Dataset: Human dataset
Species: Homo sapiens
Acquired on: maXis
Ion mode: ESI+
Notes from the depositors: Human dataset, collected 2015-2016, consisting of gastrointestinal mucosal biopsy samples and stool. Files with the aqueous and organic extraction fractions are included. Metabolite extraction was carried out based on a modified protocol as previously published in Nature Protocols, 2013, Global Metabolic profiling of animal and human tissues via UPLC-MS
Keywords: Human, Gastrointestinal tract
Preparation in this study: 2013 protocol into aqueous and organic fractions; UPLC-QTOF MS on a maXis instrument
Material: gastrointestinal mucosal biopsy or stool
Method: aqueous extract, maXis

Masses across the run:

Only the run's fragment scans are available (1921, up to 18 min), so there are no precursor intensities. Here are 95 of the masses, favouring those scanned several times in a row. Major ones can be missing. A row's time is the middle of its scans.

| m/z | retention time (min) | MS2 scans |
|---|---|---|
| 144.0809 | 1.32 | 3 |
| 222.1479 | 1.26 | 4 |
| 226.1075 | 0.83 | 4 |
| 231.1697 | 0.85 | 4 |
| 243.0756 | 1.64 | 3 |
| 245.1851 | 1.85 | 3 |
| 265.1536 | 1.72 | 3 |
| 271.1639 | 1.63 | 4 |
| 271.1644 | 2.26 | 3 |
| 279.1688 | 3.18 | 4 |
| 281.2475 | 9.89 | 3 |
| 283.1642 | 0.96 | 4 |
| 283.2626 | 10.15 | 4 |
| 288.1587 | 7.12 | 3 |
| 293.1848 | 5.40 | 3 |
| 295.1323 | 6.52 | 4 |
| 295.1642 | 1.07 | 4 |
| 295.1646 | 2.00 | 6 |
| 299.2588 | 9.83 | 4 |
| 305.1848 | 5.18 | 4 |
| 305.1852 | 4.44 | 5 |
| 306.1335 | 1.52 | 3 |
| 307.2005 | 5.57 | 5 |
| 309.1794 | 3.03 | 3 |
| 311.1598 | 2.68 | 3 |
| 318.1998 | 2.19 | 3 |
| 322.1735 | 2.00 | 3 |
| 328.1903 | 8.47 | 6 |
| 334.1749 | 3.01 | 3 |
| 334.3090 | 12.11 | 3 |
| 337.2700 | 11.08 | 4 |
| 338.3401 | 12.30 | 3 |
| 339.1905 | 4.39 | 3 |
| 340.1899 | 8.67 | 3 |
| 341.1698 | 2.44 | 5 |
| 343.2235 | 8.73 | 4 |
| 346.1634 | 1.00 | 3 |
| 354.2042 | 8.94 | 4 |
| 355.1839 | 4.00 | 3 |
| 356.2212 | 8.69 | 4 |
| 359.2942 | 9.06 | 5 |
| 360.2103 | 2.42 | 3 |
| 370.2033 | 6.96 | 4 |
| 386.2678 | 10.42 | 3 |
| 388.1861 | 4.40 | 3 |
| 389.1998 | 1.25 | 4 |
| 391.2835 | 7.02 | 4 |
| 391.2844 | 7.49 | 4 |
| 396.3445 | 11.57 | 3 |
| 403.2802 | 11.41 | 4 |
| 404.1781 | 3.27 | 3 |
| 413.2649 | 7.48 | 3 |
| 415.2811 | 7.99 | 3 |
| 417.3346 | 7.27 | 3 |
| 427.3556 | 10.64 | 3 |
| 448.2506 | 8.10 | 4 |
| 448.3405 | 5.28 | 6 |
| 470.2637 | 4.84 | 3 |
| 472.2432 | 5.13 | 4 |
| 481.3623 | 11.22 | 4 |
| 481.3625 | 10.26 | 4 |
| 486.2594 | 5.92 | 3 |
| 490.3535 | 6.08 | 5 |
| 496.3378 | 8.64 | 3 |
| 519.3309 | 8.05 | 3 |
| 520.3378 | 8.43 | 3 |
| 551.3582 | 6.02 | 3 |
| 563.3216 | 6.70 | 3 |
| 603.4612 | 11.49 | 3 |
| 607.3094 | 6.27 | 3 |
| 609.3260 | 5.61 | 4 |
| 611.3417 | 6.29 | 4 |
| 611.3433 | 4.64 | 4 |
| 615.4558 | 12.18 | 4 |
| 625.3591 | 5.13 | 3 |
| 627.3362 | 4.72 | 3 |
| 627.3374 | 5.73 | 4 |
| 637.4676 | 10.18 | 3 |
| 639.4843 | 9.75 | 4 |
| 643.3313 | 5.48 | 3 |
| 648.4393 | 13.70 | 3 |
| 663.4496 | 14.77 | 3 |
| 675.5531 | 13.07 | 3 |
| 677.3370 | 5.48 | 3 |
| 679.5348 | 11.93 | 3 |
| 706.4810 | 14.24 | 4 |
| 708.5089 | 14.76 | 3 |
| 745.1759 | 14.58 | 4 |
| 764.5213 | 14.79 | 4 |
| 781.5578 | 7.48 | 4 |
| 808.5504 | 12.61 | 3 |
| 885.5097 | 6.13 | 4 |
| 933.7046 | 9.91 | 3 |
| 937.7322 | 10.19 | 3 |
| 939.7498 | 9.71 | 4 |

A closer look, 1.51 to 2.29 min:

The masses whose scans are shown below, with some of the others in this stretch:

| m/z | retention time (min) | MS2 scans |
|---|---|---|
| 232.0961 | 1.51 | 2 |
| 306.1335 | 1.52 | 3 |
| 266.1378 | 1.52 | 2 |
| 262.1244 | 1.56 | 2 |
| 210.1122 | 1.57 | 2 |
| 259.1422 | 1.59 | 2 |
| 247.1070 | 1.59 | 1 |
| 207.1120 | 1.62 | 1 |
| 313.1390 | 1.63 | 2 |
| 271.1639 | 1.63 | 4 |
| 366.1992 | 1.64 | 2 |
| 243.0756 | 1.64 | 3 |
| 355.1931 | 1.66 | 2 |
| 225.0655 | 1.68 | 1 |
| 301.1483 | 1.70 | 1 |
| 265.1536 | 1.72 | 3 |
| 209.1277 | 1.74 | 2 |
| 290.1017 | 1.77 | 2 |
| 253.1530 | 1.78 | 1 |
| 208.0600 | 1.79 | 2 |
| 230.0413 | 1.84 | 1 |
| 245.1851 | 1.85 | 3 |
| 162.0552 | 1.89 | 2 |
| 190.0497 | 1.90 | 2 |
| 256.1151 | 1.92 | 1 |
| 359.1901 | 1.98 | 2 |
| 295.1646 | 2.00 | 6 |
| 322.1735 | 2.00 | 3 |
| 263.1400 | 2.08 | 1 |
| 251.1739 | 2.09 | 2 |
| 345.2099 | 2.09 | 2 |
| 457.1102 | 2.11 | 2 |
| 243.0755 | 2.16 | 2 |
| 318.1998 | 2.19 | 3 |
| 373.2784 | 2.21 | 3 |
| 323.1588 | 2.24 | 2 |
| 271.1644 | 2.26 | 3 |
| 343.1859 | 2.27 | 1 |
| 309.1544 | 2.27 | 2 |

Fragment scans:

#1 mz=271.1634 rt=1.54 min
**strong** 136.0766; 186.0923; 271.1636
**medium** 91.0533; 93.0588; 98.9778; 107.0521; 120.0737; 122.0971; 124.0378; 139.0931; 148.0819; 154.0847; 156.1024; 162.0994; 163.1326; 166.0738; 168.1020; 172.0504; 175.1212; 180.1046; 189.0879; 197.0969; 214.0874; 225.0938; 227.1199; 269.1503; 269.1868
Fragments with one fitting formula: 163.1326 C8H19O3+, 91.0533 C7H7+. Commonly read as 91.0533 (benzyl or tropylium), though other structures fit.

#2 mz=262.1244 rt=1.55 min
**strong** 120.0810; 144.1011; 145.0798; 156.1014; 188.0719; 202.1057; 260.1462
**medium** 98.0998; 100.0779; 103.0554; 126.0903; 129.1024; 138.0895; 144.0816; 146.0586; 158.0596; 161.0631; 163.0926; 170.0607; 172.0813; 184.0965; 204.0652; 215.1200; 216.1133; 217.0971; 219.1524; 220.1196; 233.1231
Fragments with one fitting formula: 144.0816 C10H10N+, 120.0810 C8H10N+. Commonly read as 120.0810 (phenylalanine immonium), though other structures fit.

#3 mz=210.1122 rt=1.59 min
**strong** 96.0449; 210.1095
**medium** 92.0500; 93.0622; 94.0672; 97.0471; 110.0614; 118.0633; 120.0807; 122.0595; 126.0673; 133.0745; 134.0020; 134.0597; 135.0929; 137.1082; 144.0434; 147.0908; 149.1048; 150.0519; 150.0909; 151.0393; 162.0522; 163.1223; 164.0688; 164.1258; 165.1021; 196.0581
Fragments with one fitting formula: 147.0908 C9H11N2+, 137.1082 C8H13N2+, 120.0807 C8H10N+, 96.0449 C5H6NO+, 92.0500 C6H6N+. Formula candidates: C11H16NO3+ 0.23.

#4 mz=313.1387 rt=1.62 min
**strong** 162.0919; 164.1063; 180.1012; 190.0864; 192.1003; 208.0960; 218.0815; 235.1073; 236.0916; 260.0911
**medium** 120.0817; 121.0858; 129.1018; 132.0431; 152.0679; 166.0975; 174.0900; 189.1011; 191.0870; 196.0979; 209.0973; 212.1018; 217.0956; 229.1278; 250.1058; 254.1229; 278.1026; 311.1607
Best ion formula, uncertain: C14H21N2O6+.
Peak assignments:
  278.1026 = C14H16NO5+ loss of H2O + NH3
  260.0911 = C14H14NO4+ loss of 2 H2O + NH3
  250.1058 = C13H16NO4+ loss of CH5NO2
  236.0916 = C12H14NO4+ loss of C2H7NO2
  235.1073 = C12H15N2O3+ loss of C2H6O3
  218.0815 = C12H12NO3+
  208.0960 = C11H14NO3+ loss of C3H7NO3
  196.0979 = C10H14NO3+ loss of C4H7NO3
  190.0864 = C11H12NO2+ loss of C3H9NO4
  189.1011 = C11H13N2O+ loss of C3H8O5
  180.1012 = C10H14NO2+ loss of C4H7NO4
  164.1063 = C10H14NO+ loss of C4H7NO5
  162.0919 = C10H12NO+ loss of C4H9NO5
  129.1018 = C6H13N2O+ loss of C8H8O5
  121.0858 = C5H13O3+ loss of C9H8N2O3
  120.0817 = C8H10N+ loss of C6H11NO6

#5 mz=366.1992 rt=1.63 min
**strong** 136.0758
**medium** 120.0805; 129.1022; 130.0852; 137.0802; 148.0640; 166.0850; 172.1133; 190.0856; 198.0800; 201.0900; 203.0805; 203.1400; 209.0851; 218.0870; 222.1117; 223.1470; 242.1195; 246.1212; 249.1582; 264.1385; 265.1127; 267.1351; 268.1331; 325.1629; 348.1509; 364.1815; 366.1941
Likely formula C18H27N3O5 ([M+H]+, ion C18H28N3O5+). A better scan would help confirm this.
Peak assignments:
  268.1331 = C17H18NO2+
  267.1351 = C13H19N2O4+ loss of C5H9NO
  249.1582 = C14H21N2O2+ loss of C4H7NO3
  223.1470 = C17H19+
  222.1117 = C12H16NO3+ loss of C6H12N2O2
  203.1400 = C9H19N2O3+ loss of C9H9NO2
  203.0805 = C11H11N2O2+ loss of C7H17NO3
  201.0900 = C13H13O2+ loss of C5H15N3O3
  190.0856 = C11H12NO2+ loss of C7H16N2O3
  136.0758 = C8H10NO+
  130.0852 = C6H12NO2+
  129.1022 = C6H13N2O+
  120.0805 = C8H10N+

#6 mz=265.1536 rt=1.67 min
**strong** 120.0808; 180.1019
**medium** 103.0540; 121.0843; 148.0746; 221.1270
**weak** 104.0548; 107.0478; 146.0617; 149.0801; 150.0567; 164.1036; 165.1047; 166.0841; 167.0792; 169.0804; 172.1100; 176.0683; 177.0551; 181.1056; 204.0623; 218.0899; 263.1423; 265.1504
Likely formula C14H20N2O3 ([M+H]+, ion C14H21N2O3+).
Peak assignments:
  180.1019 = C10H14NO2+ loss of C4H7NO
  177.0551 = C10H9O3+ loss of C4H12N2
  120.0808 = C8H10N+ loss of C6H11NO3
  103.0540 = C8H7+ loss of C6H14N2O3

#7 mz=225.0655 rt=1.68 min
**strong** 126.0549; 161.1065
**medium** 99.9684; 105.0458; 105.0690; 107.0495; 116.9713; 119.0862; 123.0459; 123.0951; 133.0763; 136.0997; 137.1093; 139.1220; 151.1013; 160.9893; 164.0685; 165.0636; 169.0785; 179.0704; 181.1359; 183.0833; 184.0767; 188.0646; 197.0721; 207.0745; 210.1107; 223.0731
Composition C13H9N2O2+; not identified further. This ion alone may not settle the call. Much of the strong signal is not assigned to this ion.

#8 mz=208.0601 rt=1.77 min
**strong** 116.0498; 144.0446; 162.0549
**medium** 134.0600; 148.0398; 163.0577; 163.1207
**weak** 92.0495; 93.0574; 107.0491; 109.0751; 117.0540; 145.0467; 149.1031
Likely formula C10H9NO4 ([M+H]+, ion C10H10NO4+).
Ranked candidates for C10H9NO4 [M+H]+:
  2-(7-hydroxy-2-oxo-1,3-dihydroindol-3-yl)acetic acid, O=C(O)CC1C(=O)Nc2c(O)cccc21, p=0.14
  2-(6-hydroxy-2-oxo-1,3-dihydroindol-3-yl)acetic acid, O=C(O)CC1C(=O)Nc2cc(O)ccc21, p=0.05
  2-(5-hydroxy-2-oxo-1,3-dihydroindol-3-yl)acetic acid, O=C(O)CC1C(=O)Nc2ccc(O)cc21 (in silico), p=0.03
  not listed, p=0.78
Peak assignments:
  162.0549 = C9H8NO2+ loss of CH2O2
  148.0398 = C8H6NO2+ loss of C2H4O2
  144.0446 = C9H6NO+ loss of CH2O2 + H2O
  134.0600 = C8H8NO+ loss of C2H2O3
  116.0498 = C8H6N+ loss of C2H4O4

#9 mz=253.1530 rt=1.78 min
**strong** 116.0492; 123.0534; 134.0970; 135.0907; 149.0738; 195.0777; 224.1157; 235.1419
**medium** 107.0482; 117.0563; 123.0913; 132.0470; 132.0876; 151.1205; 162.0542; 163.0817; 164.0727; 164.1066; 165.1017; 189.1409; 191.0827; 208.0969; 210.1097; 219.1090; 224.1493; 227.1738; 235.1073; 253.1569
Precursor loses H2O to 235.1419, C2H7N to 208.0969. Fragments with one fitting formula: 123.0913 C7H11N2+.

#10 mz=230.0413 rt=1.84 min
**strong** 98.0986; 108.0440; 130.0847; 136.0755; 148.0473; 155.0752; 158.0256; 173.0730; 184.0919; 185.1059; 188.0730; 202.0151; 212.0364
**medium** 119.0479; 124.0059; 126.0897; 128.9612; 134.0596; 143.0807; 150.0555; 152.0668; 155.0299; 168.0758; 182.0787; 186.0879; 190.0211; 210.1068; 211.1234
Appears at about the same time as scan 8, and the two masses fit one molecule, C10H9NO4, as [M+H]+ there and [M+Na]+ here. That would make the ion C10H9NNaO4+.

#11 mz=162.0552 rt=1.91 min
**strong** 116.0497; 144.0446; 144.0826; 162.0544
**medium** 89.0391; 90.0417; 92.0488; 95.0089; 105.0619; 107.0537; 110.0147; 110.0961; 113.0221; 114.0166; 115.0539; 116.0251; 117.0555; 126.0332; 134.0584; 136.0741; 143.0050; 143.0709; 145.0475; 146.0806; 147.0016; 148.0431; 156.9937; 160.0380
Likely formula C9H7NO2 ([M+H]+, ion C9H8NO2+).
Ranked candidates for C9H7NO2 [M+H]+:
  2,8-Quinolinediol, O=c1ccc2cccc(O)c2[nH]1, p=0.11
  quinoline-2,6-diol, Oc1ccc2nc(O)ccc2c1, p=0.04
  not listed, p=0.85
Peak assignments:
  162.0544 = C9H8NO2+ precursor
  144.0446 = C9H6NO+ loss of H2O
  116.0497 = C8H6N+ loss of CH2O2
  92.0488 = C6H6N+ loss of C3H2O2
  89.0391 = C7H5+ loss of C2H3NO2

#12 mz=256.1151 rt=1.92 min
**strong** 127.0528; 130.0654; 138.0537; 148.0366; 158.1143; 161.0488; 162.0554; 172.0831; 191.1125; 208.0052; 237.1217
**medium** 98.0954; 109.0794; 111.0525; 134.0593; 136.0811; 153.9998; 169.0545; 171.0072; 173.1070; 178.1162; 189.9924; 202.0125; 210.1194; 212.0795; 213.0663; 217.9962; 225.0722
Fragments with one fitting formula: 130.0654 C9H8N+, 98.0954 C6H12N+. Commonly read as 130.0654 (indole methylene), though other structures fit.

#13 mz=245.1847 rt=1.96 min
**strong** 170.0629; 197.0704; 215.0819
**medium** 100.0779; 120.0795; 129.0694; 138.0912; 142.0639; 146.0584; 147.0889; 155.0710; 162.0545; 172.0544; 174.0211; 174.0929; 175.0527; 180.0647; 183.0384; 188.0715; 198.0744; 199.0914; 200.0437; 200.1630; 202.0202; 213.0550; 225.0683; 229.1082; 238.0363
Precursor loses CH3NO to 200.1630.

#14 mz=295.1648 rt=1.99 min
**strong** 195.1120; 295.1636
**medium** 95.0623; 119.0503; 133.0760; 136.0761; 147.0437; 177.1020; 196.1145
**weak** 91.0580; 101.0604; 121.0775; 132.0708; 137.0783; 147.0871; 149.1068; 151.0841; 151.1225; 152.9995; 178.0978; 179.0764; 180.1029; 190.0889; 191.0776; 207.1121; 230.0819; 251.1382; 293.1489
Composition C15H23N2O4+; not identified further.
Peak assignments:
  295.1636 = C15H23N2O4+ precursor
  251.1382 = C13H19N2O3+ loss of C2H4O
  195.1120 = C10H15N2O2+ loss of C5H8O2
  177.1020 = C10H13N2O+ loss of C5H10O3
  149.1068 = C9H13N2+ loss of C6H10O4
  147.0437 = C9H7O2+ loss of C6H16N2O2
  136.0761 = C8H10NO+ loss of C7H13NO3
  133.0760 = C8H9N2+ loss of C7H14O4
  101.0604 = C5H9O2+ loss of C10H14N2O2

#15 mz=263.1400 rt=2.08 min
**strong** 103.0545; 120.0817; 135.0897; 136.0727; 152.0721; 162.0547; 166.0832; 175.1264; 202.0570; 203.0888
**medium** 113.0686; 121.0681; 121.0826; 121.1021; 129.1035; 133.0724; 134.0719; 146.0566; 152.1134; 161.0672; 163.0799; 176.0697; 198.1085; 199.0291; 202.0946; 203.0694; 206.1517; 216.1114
Best ion formula, uncertain: C14H19N2O3+. The call may need more than this one scan. Much of the strong signal is not assigned to this ion.

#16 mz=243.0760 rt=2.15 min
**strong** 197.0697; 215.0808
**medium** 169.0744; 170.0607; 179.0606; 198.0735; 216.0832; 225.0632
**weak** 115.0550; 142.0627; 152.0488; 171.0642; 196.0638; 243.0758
Likely formula C13H10N2O3 ([M+H]+, ion C13H11N2O3+).
Ranked candidates for C13H10N2O3 [M+H]+:
  Cc1nc(C(=O)O)cc2c1[nH]c1ccc(O)cc12 (in silico), p=0.08
  5-(6-hydroxy-1H-indol-3-yl)-1H-pyrrole-2-carboxylic acid, O=C(O)c1ccc(-c2c[nH]c3cc(O)ccc23)[nH]1, p=0.04
  Cc1nc(C(=O)O)cc2c1[nH]c1cc(O)ccc12 (in silico), p=0.03
  5-(4-hydroxy-1H-indol-3-yl)-1H-pyrrole-2-carboxylic acid, O=C(O)c1ccc(-c2c[nH]c3cccc(O)c23)[nH]1, p=0.03
  not listed, p=0.82
Peak assignments:
  243.0758 = C13H11N2O3+ precursor
  215.0808 = C12H11N2O2+ loss of CO
  197.0697 = C12H9N2O+ loss of CH2O2
  179.0606 = C12H7N2+ loss of CH2O2 + H2O
  170.0607 = C11H8NO+ loss of C2H3NO2

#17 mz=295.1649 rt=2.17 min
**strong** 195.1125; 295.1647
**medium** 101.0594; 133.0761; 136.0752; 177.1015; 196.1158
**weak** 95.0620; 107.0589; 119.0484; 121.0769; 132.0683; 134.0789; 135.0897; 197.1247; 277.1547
Composition C15H23N2O4+; not identified further.
Peak assignments:
  295.1647 = C15H23N2O4+ precursor
  195.1125 = C10H15N2O2+ loss of C5H8O2
  177.1015 = C10H13N2O+ loss of C5H10O3
  136.0752 = C8H10NO+ loss of C7H13NO3
  133.0761 = C8H9N2+ loss of C7H14O4
  121.0769 = C7H9N2+ loss of C8H14O4
  101.0594 = C5H9O2+ loss of C10H14N2O2

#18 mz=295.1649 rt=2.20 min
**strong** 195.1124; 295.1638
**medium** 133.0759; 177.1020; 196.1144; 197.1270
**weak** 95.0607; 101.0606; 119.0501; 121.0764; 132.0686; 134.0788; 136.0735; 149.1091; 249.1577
Composition C15H23N2O4+; not identified further.
Peak assignments:
  295.1638 = C15H23N2O4+ precursor
  195.1124 = C10H15N2O2+ loss of C5H8O2
  177.1020 = C10H13N2O+ loss of C5H10O3
  133.0759 = C8H9N2+ loss of C7H14O4
  121.0764 = C7H9N2+ loss of C8H14O4
  95.0607 = C5H7N2+

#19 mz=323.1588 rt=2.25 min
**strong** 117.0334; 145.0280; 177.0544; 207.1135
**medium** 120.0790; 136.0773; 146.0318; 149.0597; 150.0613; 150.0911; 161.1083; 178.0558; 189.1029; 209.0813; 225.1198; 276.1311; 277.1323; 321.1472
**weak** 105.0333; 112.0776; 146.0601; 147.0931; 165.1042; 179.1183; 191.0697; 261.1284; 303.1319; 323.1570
Likely formula C16H22N2O5 ([M+H]+, ion C16H23N2O5+).
Peak assignments:
  323.1570 = C16H23N2O5+ precursor
  209.0813 = C11H13O4+ loss of C5H10N2O
  207.1135 = C11H15N2O2+ loss of C5H8O3
  191.0697 = C11H11O3+ loss of C5H12N2O2
  189.1029 = C11H13N2O+ loss of C5H10O4
  179.1183 = C10H15N2O+ loss of C6H8O4
  177.0544 = C10H9O3+ loss of C6H14N2O2
  150.0911 = C9H12NO+ loss of C7H11NO4
  149.0597 = C9H9O2+ loss of C7H14N2O3
  145.0280 = C9H5O2+ loss of C7H18N2O3
  117.0334 = C8H5O+

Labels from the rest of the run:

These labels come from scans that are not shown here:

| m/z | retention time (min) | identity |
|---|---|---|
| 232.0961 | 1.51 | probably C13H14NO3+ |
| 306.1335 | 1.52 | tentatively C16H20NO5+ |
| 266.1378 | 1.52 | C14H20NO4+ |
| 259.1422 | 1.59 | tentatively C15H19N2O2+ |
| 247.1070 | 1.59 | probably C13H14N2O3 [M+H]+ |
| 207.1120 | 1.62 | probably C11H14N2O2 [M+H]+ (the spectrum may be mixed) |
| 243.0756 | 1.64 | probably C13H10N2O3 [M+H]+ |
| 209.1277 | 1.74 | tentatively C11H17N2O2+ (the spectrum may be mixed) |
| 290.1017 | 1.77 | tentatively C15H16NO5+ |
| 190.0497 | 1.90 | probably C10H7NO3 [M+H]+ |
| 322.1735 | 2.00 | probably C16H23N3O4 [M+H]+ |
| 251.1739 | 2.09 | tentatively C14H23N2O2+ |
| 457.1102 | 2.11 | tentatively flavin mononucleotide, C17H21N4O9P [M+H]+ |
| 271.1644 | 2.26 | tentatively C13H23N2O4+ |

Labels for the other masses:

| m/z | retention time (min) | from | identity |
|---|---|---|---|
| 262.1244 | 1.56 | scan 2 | unassigned |
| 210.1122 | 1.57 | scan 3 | unassigned |
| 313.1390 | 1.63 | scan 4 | tentatively C14H21N2O6+ |
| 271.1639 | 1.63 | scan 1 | unassigned |
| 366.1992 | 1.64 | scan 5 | probably C18H27N3O5 [M+H]+ |
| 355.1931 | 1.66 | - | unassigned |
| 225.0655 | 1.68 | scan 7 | probably C13H9N2O2+ (the spectrum may be mixed) |
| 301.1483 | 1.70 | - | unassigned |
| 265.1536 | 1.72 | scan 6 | probably C14H20N2O3 [M+H]+ |
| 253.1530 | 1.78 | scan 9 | unassigned |
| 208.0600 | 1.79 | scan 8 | probably C10H9NO4 [M+H]+ |
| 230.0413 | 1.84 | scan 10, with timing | probably [M+Na]+ of the molecule that gives 208.0600 (C10H9NO4) |
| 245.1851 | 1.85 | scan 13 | unassigned |
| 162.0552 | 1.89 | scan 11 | probably C9H7NO2 [M+H]+ |
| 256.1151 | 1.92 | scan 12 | unassigned |
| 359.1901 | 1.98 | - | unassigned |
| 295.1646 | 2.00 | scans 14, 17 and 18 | C15H23N2O4+ |
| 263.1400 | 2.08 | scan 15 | tentatively C14H19N2O3+ (the spectrum may be mixed) |
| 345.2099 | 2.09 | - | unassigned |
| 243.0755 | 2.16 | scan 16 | probably C13H10N2O3 [M+H]+ |
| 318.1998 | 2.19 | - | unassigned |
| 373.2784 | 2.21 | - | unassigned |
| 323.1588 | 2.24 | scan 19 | probably C16H22N2O5 [M+H]+ |
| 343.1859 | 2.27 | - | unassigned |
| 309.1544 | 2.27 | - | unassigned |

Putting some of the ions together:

- At 1.79 min, 2 masses probably come from one molecule, C10H9NO4: 208.0600 [M+H]+ and 230.0413 [M+Na]+.